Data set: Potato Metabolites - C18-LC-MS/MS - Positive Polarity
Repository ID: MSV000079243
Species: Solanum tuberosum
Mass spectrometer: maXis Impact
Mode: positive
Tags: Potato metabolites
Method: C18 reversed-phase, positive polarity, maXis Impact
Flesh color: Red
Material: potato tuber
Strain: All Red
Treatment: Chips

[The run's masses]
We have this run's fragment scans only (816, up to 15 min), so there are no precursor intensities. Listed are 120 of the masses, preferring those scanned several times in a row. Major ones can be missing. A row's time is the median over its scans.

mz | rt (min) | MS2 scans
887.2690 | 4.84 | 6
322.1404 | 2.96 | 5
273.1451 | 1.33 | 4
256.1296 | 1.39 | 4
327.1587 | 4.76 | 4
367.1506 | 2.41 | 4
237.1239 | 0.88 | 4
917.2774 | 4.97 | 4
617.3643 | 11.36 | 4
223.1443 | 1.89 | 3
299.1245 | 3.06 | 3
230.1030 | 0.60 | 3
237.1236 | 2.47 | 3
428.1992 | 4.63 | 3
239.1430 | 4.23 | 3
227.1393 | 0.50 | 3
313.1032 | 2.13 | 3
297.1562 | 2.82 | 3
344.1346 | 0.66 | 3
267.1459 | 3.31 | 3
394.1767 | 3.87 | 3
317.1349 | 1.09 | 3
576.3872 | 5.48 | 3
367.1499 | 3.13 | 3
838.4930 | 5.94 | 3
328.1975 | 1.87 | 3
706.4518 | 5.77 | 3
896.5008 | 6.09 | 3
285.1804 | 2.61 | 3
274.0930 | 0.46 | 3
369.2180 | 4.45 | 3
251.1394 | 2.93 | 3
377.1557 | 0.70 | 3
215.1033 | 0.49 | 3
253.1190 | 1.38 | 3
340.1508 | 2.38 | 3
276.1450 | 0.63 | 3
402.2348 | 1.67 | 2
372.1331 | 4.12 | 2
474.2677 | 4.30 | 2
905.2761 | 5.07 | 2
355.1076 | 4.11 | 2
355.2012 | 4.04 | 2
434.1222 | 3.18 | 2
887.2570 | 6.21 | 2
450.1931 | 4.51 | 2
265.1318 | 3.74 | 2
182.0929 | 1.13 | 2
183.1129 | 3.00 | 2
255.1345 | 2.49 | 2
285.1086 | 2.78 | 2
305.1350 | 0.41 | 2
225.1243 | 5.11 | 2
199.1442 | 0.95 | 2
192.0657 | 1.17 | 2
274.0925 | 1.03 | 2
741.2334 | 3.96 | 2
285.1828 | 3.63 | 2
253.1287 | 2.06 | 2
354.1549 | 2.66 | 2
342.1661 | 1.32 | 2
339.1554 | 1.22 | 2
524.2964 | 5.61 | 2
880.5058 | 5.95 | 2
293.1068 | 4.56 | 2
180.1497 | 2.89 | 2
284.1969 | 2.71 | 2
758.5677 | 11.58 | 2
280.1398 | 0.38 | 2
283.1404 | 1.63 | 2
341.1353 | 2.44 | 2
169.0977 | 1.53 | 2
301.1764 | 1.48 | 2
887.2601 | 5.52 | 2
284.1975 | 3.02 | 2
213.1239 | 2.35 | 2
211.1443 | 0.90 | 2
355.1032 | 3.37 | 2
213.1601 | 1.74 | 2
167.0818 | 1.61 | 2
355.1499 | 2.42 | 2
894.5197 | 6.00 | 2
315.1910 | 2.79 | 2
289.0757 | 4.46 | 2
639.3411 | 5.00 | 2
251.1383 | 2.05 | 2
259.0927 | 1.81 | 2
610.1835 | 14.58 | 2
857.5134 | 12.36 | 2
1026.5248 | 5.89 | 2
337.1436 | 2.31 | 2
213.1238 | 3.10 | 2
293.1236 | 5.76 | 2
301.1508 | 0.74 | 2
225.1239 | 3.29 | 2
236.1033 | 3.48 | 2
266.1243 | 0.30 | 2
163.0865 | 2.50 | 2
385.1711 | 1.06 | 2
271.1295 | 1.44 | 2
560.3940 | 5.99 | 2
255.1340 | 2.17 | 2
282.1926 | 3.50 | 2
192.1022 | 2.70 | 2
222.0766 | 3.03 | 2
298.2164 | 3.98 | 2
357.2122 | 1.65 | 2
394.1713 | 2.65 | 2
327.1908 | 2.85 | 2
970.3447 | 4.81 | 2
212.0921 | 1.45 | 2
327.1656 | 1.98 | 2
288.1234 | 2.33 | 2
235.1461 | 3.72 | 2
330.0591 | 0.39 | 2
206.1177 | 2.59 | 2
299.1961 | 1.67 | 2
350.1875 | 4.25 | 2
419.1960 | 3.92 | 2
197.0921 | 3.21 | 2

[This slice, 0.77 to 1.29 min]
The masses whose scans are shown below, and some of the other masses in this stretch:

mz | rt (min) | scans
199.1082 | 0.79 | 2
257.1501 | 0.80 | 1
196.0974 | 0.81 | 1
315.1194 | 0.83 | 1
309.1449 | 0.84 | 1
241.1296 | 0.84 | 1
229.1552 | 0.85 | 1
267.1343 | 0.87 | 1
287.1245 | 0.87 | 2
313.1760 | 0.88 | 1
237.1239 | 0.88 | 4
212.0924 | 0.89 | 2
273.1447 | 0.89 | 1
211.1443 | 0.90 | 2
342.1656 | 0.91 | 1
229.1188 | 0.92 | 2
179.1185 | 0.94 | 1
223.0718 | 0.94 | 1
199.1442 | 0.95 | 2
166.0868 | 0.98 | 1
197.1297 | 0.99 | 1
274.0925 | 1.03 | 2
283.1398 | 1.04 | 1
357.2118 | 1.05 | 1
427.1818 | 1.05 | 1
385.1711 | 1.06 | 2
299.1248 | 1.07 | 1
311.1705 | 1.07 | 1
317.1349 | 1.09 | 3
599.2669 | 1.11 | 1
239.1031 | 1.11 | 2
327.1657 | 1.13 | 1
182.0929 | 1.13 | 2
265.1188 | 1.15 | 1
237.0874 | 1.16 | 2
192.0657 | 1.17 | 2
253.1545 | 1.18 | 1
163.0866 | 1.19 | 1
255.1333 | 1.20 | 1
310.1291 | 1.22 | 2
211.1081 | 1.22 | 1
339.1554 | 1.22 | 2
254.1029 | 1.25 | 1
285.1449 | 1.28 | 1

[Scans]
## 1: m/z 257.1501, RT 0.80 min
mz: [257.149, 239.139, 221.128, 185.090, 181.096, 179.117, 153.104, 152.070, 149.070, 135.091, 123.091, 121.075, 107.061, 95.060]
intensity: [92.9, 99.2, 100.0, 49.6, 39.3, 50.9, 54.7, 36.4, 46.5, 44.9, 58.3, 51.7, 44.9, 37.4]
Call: Ion formula probably C12H21N2O4+.
Fragment ions:
  257.149 C12H21N2O4+ precursor
  239.139 C12H19N2O3+ (H2O lost)
  221.128 C12H17N2O2+ (2 H2O lost)
  181.096 C9H13N2O2+ (C3H8O2 lost)
  179.117 C10H15N2O+ (C2H6O3 lost)
  152.070 C8H10NO2+ (C4H11NO2 lost)
  135.091 C8H11N2+ (C4H10O4 lost)
  123.091 C7H11N2+ (C5H10O4 lost)
  121.075 C7H9N2+ (C5H12O4 lost)
  107.061 C6H7N2+ (C6H14O4 lost)
  95.060 C5H7N2+ (C7H14O4 lost)

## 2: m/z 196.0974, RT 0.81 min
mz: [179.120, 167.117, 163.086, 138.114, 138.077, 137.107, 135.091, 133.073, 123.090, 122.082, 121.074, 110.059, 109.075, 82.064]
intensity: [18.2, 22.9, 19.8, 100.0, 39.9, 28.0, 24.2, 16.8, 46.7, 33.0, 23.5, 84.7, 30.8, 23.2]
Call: Ion formula probably C10H14NO3+. Some main peaks are unassigned, so the spectrum may be mixed.

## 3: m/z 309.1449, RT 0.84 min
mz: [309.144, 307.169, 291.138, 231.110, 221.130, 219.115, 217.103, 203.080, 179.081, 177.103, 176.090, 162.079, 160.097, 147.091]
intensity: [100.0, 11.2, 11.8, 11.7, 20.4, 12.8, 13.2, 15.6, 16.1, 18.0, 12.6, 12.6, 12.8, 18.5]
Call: Likely formula C15H20N2O5 ([M+H]+, ion C15H21N2O5+).
Fragment ions:
  309.144 C15H21N2O5+ precursor
  221.130 C12H17N2O2+ (C3H4O3 lost)
  203.080 C11H11N2O2+ (C4H10O3 lost)
  179.081 C9H11N2O2+ (C6H10O3 lost)
  177.103 C10H13N2O+ (C5H8O4 lost)
  162.079 C9H10N2O+•
  160.097 C7H14NO3+ (C8H7NO2 lost)
  147.091 C9H11N2+ (C6H10O5 lost)

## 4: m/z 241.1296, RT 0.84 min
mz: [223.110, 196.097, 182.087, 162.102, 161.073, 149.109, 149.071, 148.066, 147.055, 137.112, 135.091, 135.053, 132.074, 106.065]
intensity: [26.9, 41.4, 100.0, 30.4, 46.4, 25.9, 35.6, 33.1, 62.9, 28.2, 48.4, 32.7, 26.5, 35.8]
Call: Small ions: 106.065 C7H8N+.

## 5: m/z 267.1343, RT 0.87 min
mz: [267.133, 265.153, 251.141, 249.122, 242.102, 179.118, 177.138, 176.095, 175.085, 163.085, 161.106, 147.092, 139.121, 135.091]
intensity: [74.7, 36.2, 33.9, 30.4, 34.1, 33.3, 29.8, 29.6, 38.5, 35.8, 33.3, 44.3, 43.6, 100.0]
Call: Mass differences fit H2O to 249.122, C5H8O4 to 135.091. Small ions: 135.091 C8H11N2+.

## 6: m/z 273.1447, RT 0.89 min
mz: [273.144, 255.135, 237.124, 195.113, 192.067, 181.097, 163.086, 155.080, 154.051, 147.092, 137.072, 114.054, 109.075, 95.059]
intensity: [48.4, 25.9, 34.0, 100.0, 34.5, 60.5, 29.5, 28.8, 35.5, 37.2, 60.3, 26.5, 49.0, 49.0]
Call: Ion formula probably C12H21N2O5+.
Fragment ions:
  273.144 C12H21N2O5+ precursor
  255.135 C12H19N2O4+ (H2O lost)
  237.124 C12H17N2O3+ (2 H2O lost)
  195.113 C10H15N2O2+ (C2H6O3 lost)
  181.097 C9H13N2O2+ (C3H8O3 lost)
  163.086 C9H11N2O+
  154.051 C10H6N2+•
  147.092 C9H11N2+
  114.054 C5H8NO2+ (C7H13NO3 lost)
  109.075 C6H9N2+ (C6H12O5 lost)
  95.059 C5H7N2+ (C7H14O5 lost)

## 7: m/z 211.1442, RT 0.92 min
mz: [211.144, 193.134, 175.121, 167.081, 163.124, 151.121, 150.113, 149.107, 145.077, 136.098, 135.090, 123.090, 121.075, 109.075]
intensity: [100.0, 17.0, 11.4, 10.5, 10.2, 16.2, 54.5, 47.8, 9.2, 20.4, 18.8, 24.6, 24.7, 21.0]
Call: Likely formula C11H18N2O2 ([M+H]+, ion C11H19N2O2+).
Fragment ions:
  211.144 C11H19N2O2+ precursor
  193.134 C11H17N2O+ (H2O lost)
  167.081 C8H11N2O2+ (C3H8 lost)
  163.124 C10H15N2+ (CH4O2 lost)
  149.107 C9H13N2+ (C2H6O2 lost)
  145.077 C9H9N2+
  136.098 C8H12N2+•
  135.090 C8H11N2+ (C3H8O2 lost)
  109.075 C6H9N2+ (C5H10O2 lost)

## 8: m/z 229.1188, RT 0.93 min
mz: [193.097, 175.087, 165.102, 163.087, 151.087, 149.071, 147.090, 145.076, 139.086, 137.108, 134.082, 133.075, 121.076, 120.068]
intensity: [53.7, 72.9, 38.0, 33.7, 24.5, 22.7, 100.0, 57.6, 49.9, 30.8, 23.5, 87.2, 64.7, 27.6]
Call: Likely formula C10H16N2O4 ([M+H]+, ion C10H17N2O4+).
Fragment ions:
  193.097 C10H13N2O2+ (2 H2O lost)
  175.087 C10H11N2O+ (3 H2O lost)
  165.102 C9H13N2O+ (CH2O2 + H2O lost)
  163.087 C9H11N2O+
  151.087 C8H11N2O+ (C2H6O3 lost)
  149.071 C8H9N2O+
  147.090 C9H11N2+
  145.076 C9H9N2+
  139.086 C7H11N2O+ (C3H6O3 lost)
  137.108 C8H13N2+ (C2H4O4 lost)
  134.082 C5H12NO3+ (C5H5NO lost)
  133.075 C8H9N2+
  121.076 C7H9N2+ (C3H8O4 lost)
  120.068 C7H8N2+•

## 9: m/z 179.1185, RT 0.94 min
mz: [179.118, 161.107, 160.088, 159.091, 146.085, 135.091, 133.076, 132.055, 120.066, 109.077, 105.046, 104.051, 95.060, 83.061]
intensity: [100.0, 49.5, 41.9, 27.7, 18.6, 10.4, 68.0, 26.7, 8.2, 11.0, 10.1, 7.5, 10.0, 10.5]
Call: Composition C10H15N2O+; not identified further.
Fragment ions:
  179.118 C10H15N2O+ precursor
  161.107 C10H13N2+ (H2O lost)
  146.085 C9H10N2+•
  135.091 C8H11N2+ (C2H4O lost)
  133.076 C8H9N2+ (C2H6O lost)
  109.077 C6H9N2+ (C4H6O lost)
  95.060 C5H7N2+ (C5H8O lost)
  83.061 C4H7N2+ (C6H8O lost)

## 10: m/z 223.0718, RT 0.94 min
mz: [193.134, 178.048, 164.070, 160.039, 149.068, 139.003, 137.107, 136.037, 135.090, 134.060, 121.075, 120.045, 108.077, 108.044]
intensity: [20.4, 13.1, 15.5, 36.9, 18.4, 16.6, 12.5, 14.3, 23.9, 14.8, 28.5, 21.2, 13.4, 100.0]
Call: Likely formula C10H10N2O4 ([M+H]+, ion C10H11N2O4+).
Fragment ions:
  164.070 C9H10NO2+ (CHNO2 lost)
  160.039 C9H6NO2+ (CH5NO2 lost)
  134.060 C8H8NO+ (C2H3NO3 lost)
  121.075 C7H9N2+ (C3H2O4 lost)
  120.045 C7H6NO+ (C3H5NO3 lost)
  108.044 C6H6NO+ (C4H5NO3 lost)

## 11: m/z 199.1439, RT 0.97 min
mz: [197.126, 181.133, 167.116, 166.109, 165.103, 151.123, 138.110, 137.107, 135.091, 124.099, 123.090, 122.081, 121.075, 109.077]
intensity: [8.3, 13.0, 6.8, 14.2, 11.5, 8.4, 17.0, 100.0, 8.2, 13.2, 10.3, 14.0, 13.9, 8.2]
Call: Likely formula C10H18N2O2 ([M+H]+, ion C10H19N2O2+).
Fragment ions:
  181.133 C10H17N2O+ (H2O lost)
  166.109 C9H14N2O+•
  165.103 C9H13N2O+
  151.123 C9H15N2+ (CH4O2 lost)
  137.107 C8H13N2+ (C2H6O2 lost)
  135.091 C8H11N2+
  121.075 C7H9N2+

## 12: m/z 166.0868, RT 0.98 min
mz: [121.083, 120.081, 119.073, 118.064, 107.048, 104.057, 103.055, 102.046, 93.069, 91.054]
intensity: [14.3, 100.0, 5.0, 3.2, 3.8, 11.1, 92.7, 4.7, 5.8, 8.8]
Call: Neutral formula C9H11NO2 ([M+H]+); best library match Phenylalanine, SMILES NC(Cc1ccccc1)C(=O)O. Stereochemistry is not determined.
Fragment ions:
  120.081 C8H10N+ phenylalanine immonium
  103.055 C8H7+ (CH5NO2 lost)
  93.069 C7H9+ from *Cc1ccccc1
  91.054 C7H7+ benzyl/tropylium

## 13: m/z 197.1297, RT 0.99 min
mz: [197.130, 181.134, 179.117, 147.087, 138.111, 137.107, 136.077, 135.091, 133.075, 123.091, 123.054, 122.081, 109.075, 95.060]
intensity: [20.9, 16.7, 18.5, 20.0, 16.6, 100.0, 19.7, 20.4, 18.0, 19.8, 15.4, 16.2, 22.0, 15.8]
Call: Ion formula probably C10H17N2O2+.
Fragment ions:
  197.130 C10H17N2O2+ precursor
  179.117 C10H15N2O+ (H2O lost)
  137.107 C8H13N2+ (C2H4O2 lost)
  136.077 C8H10NO+ (C2H7NO lost)
  135.091 C8H11N2+ (C2H6O2 lost)
  133.075 C8H9N2+
  123.091 C7H11N2+ (C3H6O2 lost)
  123.054 C6H7N2O+ (C4H10O lost)
  95.060 C5H7N2+ (C5H10O2 lost)

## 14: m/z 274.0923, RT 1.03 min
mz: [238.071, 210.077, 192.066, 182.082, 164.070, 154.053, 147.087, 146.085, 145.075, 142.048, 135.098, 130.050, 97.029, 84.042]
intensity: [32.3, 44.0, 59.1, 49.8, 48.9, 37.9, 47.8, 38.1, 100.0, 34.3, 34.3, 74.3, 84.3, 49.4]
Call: Ion formula probably C11H16NO7+.

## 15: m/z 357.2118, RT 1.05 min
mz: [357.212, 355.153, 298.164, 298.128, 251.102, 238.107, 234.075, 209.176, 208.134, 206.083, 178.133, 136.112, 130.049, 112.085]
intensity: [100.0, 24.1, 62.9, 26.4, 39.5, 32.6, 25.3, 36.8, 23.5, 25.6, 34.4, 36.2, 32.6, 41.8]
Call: Small ions: 136.112 C9H14N+.

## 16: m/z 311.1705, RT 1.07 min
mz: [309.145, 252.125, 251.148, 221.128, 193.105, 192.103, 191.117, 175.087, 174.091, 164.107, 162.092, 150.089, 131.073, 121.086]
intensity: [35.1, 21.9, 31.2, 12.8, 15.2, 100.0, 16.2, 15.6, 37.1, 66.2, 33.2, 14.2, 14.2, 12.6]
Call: Ion formula probably C14H23N4O4+. This spectrum alone may not be enough to confirm it.
Fragment ions:
  251.148 C12H19N4O2+ (C2H4O2 lost)
  221.128 C12H17N2O2+ (C2H6N2O2 lost)
  192.103 C11H14NO2+ (C3H9N3O2 lost)
  191.117 C11H15N2O+ (C3H8N2O3 lost)
  175.087 C10H11N2O+ (C4H12N2O3 lost)
  174.091 C11H12NO+ (C3H11N3O3 lost)
  164.107 C10H14NO+ (C4H9N3O3 lost)
  162.092 C10H12NO+ (C4H11N3O3 lost)
  131.073 C9H9N+•
  121.086 C5H13O3+ (C9H10N4O lost)

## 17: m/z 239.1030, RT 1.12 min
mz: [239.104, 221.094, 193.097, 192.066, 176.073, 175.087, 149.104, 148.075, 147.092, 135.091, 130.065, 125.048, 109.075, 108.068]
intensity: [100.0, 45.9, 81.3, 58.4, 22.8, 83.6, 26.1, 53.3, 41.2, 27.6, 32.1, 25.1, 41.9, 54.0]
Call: Likely formula C11H14N2O4 ([M+H]+, ion C11H15N2O4+).
Fragment ions:
  239.104 C11H15N2O4+ precursor
  193.097 C10H13N2O2+ (CH2O2 lost)
  192.066 C10H10NO3+ (CH5NO lost)
  175.087 C10H11N2O+ (CH2O2 + H2O lost)
  148.075 C9H10NO+ (C2H5NO3 lost)
  147.092 C9H11N2+ (C2H4O4 lost)
  135.091 C8H11N2+ (C3H4O4 lost)
  130.065 C9H8N+ (C2H7NO4 lost)
  109.075 C6H9N2+ (C5H6O4 lost)
  108.068 C6H8N2+•

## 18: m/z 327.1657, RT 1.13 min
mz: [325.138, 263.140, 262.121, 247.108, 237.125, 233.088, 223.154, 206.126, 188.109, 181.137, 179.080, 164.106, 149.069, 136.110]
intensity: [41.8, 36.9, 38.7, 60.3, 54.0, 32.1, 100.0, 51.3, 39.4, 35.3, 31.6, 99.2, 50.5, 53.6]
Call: Tentative formulas, best first: C14H23N4O5+, score 0.13.

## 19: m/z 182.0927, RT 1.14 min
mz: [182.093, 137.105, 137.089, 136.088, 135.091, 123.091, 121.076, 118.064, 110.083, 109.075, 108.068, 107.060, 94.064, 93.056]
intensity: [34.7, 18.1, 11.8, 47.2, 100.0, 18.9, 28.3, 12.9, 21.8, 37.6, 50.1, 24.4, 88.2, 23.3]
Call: Likely formula C8H11N3O2 ([M+H]+, ion C8H12N3O2+).
Fragment ions:
  182.093 C8H12N3O2+ precursor
  123.091 C7H11N2+ (CHNO2 lost)
  121.076 C7H9N2+ (CH3NO2 lost)
  109.075 C6H9N2+ (C2H3NO2 lost)
  108.068 C6H8N2+•
  107.060 C6H7N2+ (C2H5NO2 lost)
  94.064 C6H8N+ (C2H4N2O2 lost)

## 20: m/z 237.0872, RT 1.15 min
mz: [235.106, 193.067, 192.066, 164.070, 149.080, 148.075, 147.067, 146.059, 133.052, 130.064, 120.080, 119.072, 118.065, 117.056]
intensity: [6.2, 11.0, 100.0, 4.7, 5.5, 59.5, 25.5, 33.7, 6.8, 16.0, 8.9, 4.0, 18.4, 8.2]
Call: Likely formula C11H12N2O4 ([M+H]+, ion C11H13N2O4+).
Fragment ions:
  192.066 C10H10NO3+ (CH3NO lost)
  164.070 C9H10NO2+ (C2H3NO2 lost)
  148.075 C9H10NO+ (C2H3NO3 lost)
  147.067 C9H9NO+•
  146.059 C9H8NO+ (C2H5NO3 lost)
  130.064 C9H8N+ (C2H5NO4 lost)
  120.080 C8H10N+ (C3H3NO4 lost)
  118.065 C8H8N+ (C3H5NO4 lost)

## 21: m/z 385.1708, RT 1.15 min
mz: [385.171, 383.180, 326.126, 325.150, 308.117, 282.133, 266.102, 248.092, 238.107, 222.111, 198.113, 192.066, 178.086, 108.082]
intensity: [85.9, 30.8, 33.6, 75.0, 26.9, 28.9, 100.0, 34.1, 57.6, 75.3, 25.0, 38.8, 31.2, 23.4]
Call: Mass differences fit C2H4O2 to 325.150.

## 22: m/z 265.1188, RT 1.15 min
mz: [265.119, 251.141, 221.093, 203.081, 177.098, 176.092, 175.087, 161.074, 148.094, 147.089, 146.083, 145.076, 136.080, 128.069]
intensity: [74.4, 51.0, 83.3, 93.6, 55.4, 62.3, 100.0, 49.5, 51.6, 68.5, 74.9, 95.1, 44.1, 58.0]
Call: Likely formula C13H16N2O4 ([M+H]+, ion C13H17N2O4+).

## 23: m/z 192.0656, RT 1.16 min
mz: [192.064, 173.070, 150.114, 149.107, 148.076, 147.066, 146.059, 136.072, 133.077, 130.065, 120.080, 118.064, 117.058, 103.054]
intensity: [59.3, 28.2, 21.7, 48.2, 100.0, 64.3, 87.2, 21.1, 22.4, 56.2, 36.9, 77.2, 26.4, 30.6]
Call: Ion formula probably C10H10NO3+. This scan alone may not settle the call.

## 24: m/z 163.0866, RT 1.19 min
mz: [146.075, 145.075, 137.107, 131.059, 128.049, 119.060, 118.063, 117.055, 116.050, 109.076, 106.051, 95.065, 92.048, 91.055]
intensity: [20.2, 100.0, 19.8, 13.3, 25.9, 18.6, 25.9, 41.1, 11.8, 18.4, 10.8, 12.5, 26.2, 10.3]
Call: Likely formula C9H10N2O ([M+H]+, ion C9H11N2O+).
Fragment ions:
  145.075 C9H9N2+ (H2O lost)
  128.049 C9H6N+ (H2O + NH3 lost)
  119.060 C7H7N2+ (C2H4O lost)
  116.050 C8H6N+ (CH5NO lost)
  109.076 C6H9N2+ (C3H2O lost)
  106.051 C6H6N2+•
  91.055 C7H7+ (C2H4N2O lost)

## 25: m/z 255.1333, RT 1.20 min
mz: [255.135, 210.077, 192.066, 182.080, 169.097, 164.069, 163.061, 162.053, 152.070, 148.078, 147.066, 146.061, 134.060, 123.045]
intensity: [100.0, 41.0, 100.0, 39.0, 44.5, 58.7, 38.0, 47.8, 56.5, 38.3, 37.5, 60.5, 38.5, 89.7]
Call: Ion formula probably C12H19N2O4+.
Fragment ions:
  255.135 C12H19N2O4+ precursor
  210.077 C10H12NO4+ (C2H7N lost)
  192.066 C10H10NO3+
  182.080 C9H12NO3+ (C3H7NO lost)
  169.097 C8H13N2O2+ (C4H6O2 lost)
  152.070 C8H10NO2+ (C4H9NO2 lost)
  147.066 C6H11O4+ (C6H8N2 lost)
  146.061 C9H8NO+
  134.060 C8H8NO+ (C4H11NO3 lost)
  123.045 C7H7O2+ (C5H12N2O2 lost)

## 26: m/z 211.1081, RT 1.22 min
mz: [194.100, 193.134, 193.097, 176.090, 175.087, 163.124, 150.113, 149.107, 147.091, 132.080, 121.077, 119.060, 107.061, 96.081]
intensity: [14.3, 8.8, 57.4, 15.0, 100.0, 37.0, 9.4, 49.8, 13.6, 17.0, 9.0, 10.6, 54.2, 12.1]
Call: Likely formula C10H14N2O3 ([M+H]+, ion C10H15N2O3+).
Fragment ions:
  193.097 C10H13N2O2+ (H2O lost)
  175.087 C10H11N2O+ (2 H2O lost)
  149.107 C9H13N2+ (CH2O3 lost)
  147.091 C9H11N2+ (CH2O2 + H2O lost)
  132.080 C9H10N+ (CH5NO3 lost)
  121.077 C7H9N2+ (C3H6O3 lost)
  119.060 C7H7N2+ (C3H8O3 lost)
  107.061 C6H7N2+ (C4H8O3 lost)
  96.081 C6H10N+ (C4H5NO3 lost)

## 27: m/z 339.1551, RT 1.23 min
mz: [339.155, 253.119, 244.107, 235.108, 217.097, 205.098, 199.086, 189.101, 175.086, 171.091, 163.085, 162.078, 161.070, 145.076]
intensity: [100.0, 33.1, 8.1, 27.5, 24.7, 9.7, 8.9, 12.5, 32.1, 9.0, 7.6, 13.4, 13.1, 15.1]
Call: Likely formula C16H22N2O6 ([M+H]+, ion C16H23N2O6+).
Fragment ions:
  339.155 C16H23N2O6+ precursor
  253.119 C12H17N2O4+ (C4H6O2 lost)
  244.107 C10H16N2O5+•
  235.108 C12H15N2O3+ (C4H8O3 lost)
  217.097 C12H13N2O2+ (C4H10O4 lost)
  205.098 C11H13N2O2+ (C5H10O4 lost)
  189.101 C11H13N2O+ (C5H10O5 lost)
  175.086 C10H11N2O+ (C6H12O5 lost)
  171.091 C11H11N2+ (C5H12O6 lost)
  162.078 C9H10N2O+•
  145.076 C9H9N2+ (C7H14O6 lost)

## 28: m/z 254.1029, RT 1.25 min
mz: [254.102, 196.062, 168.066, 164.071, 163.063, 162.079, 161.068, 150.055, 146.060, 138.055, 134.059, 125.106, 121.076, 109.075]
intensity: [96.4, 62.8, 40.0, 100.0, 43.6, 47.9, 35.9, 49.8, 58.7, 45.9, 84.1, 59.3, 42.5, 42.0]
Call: Ion formula probably C12H16NO5+.

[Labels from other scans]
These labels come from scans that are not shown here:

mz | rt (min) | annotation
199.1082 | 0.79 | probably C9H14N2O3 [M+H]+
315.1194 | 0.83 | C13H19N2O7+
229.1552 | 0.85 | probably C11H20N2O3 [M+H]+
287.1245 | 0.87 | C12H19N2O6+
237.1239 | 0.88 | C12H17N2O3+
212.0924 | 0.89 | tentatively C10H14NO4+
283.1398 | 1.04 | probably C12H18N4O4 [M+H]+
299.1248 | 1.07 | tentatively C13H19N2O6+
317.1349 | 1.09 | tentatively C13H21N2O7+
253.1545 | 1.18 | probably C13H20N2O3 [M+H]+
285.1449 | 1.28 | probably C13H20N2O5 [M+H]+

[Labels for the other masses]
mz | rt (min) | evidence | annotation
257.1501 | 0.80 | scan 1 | tentatively C12H21N2O4+
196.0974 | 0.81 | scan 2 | tentatively C10H14NO3+ (the spectrum may be mixed)
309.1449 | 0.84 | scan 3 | probably C15H20N2O5 [M+H]+
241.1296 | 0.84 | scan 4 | not assigned
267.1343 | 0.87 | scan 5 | not assigned
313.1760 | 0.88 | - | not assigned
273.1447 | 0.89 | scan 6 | tentatively C12H21N2O5+
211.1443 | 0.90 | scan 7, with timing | probably [M+H-H2O]+ of the molecule that gives 229.1552 (C11H20N2O3)
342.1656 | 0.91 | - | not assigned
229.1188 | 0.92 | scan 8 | probably C10H16N2O4 [M+H]+
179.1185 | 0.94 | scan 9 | C10H15N2O+
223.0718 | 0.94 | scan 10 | probably C10H10N2O4 [M+H]+
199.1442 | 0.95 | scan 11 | probably C10H18N2O2 [M+H]+
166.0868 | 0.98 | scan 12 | putatively Phenylalanine, C9H11NO2 [M+H]+
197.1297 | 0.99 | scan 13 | tentatively C10H17N2O2+
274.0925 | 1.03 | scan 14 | tentatively C11H16NO7+
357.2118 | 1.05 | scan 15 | not assigned
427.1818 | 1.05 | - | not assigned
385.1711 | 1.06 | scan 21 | not assigned
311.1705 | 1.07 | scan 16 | tentatively C14H23N4O4+
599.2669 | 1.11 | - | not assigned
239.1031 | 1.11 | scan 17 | probably C11H14N2O4 [M+H]+
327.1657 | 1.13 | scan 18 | not assigned
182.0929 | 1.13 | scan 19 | probably C8H11N3O2 [M+H]+
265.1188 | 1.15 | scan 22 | probably C13H16N2O4 [M+H]+
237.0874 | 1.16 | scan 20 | probably C11H12N2O4 [M+H]+
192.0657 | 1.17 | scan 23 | tentatively C10H10NO3+
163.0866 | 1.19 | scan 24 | probably C9H10N2O [M+H]+
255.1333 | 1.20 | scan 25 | tentatively C12H19N2O4+
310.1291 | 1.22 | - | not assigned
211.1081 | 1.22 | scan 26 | probably C10H14N2O3 [M+H]+
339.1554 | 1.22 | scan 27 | probably C16H22N2O6 [M+H]+
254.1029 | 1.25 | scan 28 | tentatively C12H16NO5+

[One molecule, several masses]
- At 0.85 min, 2 masses probably come from one molecule, C11H20N2O3: 229.1552 [M+H]+ and 211.1443 [M+H-H2O]+.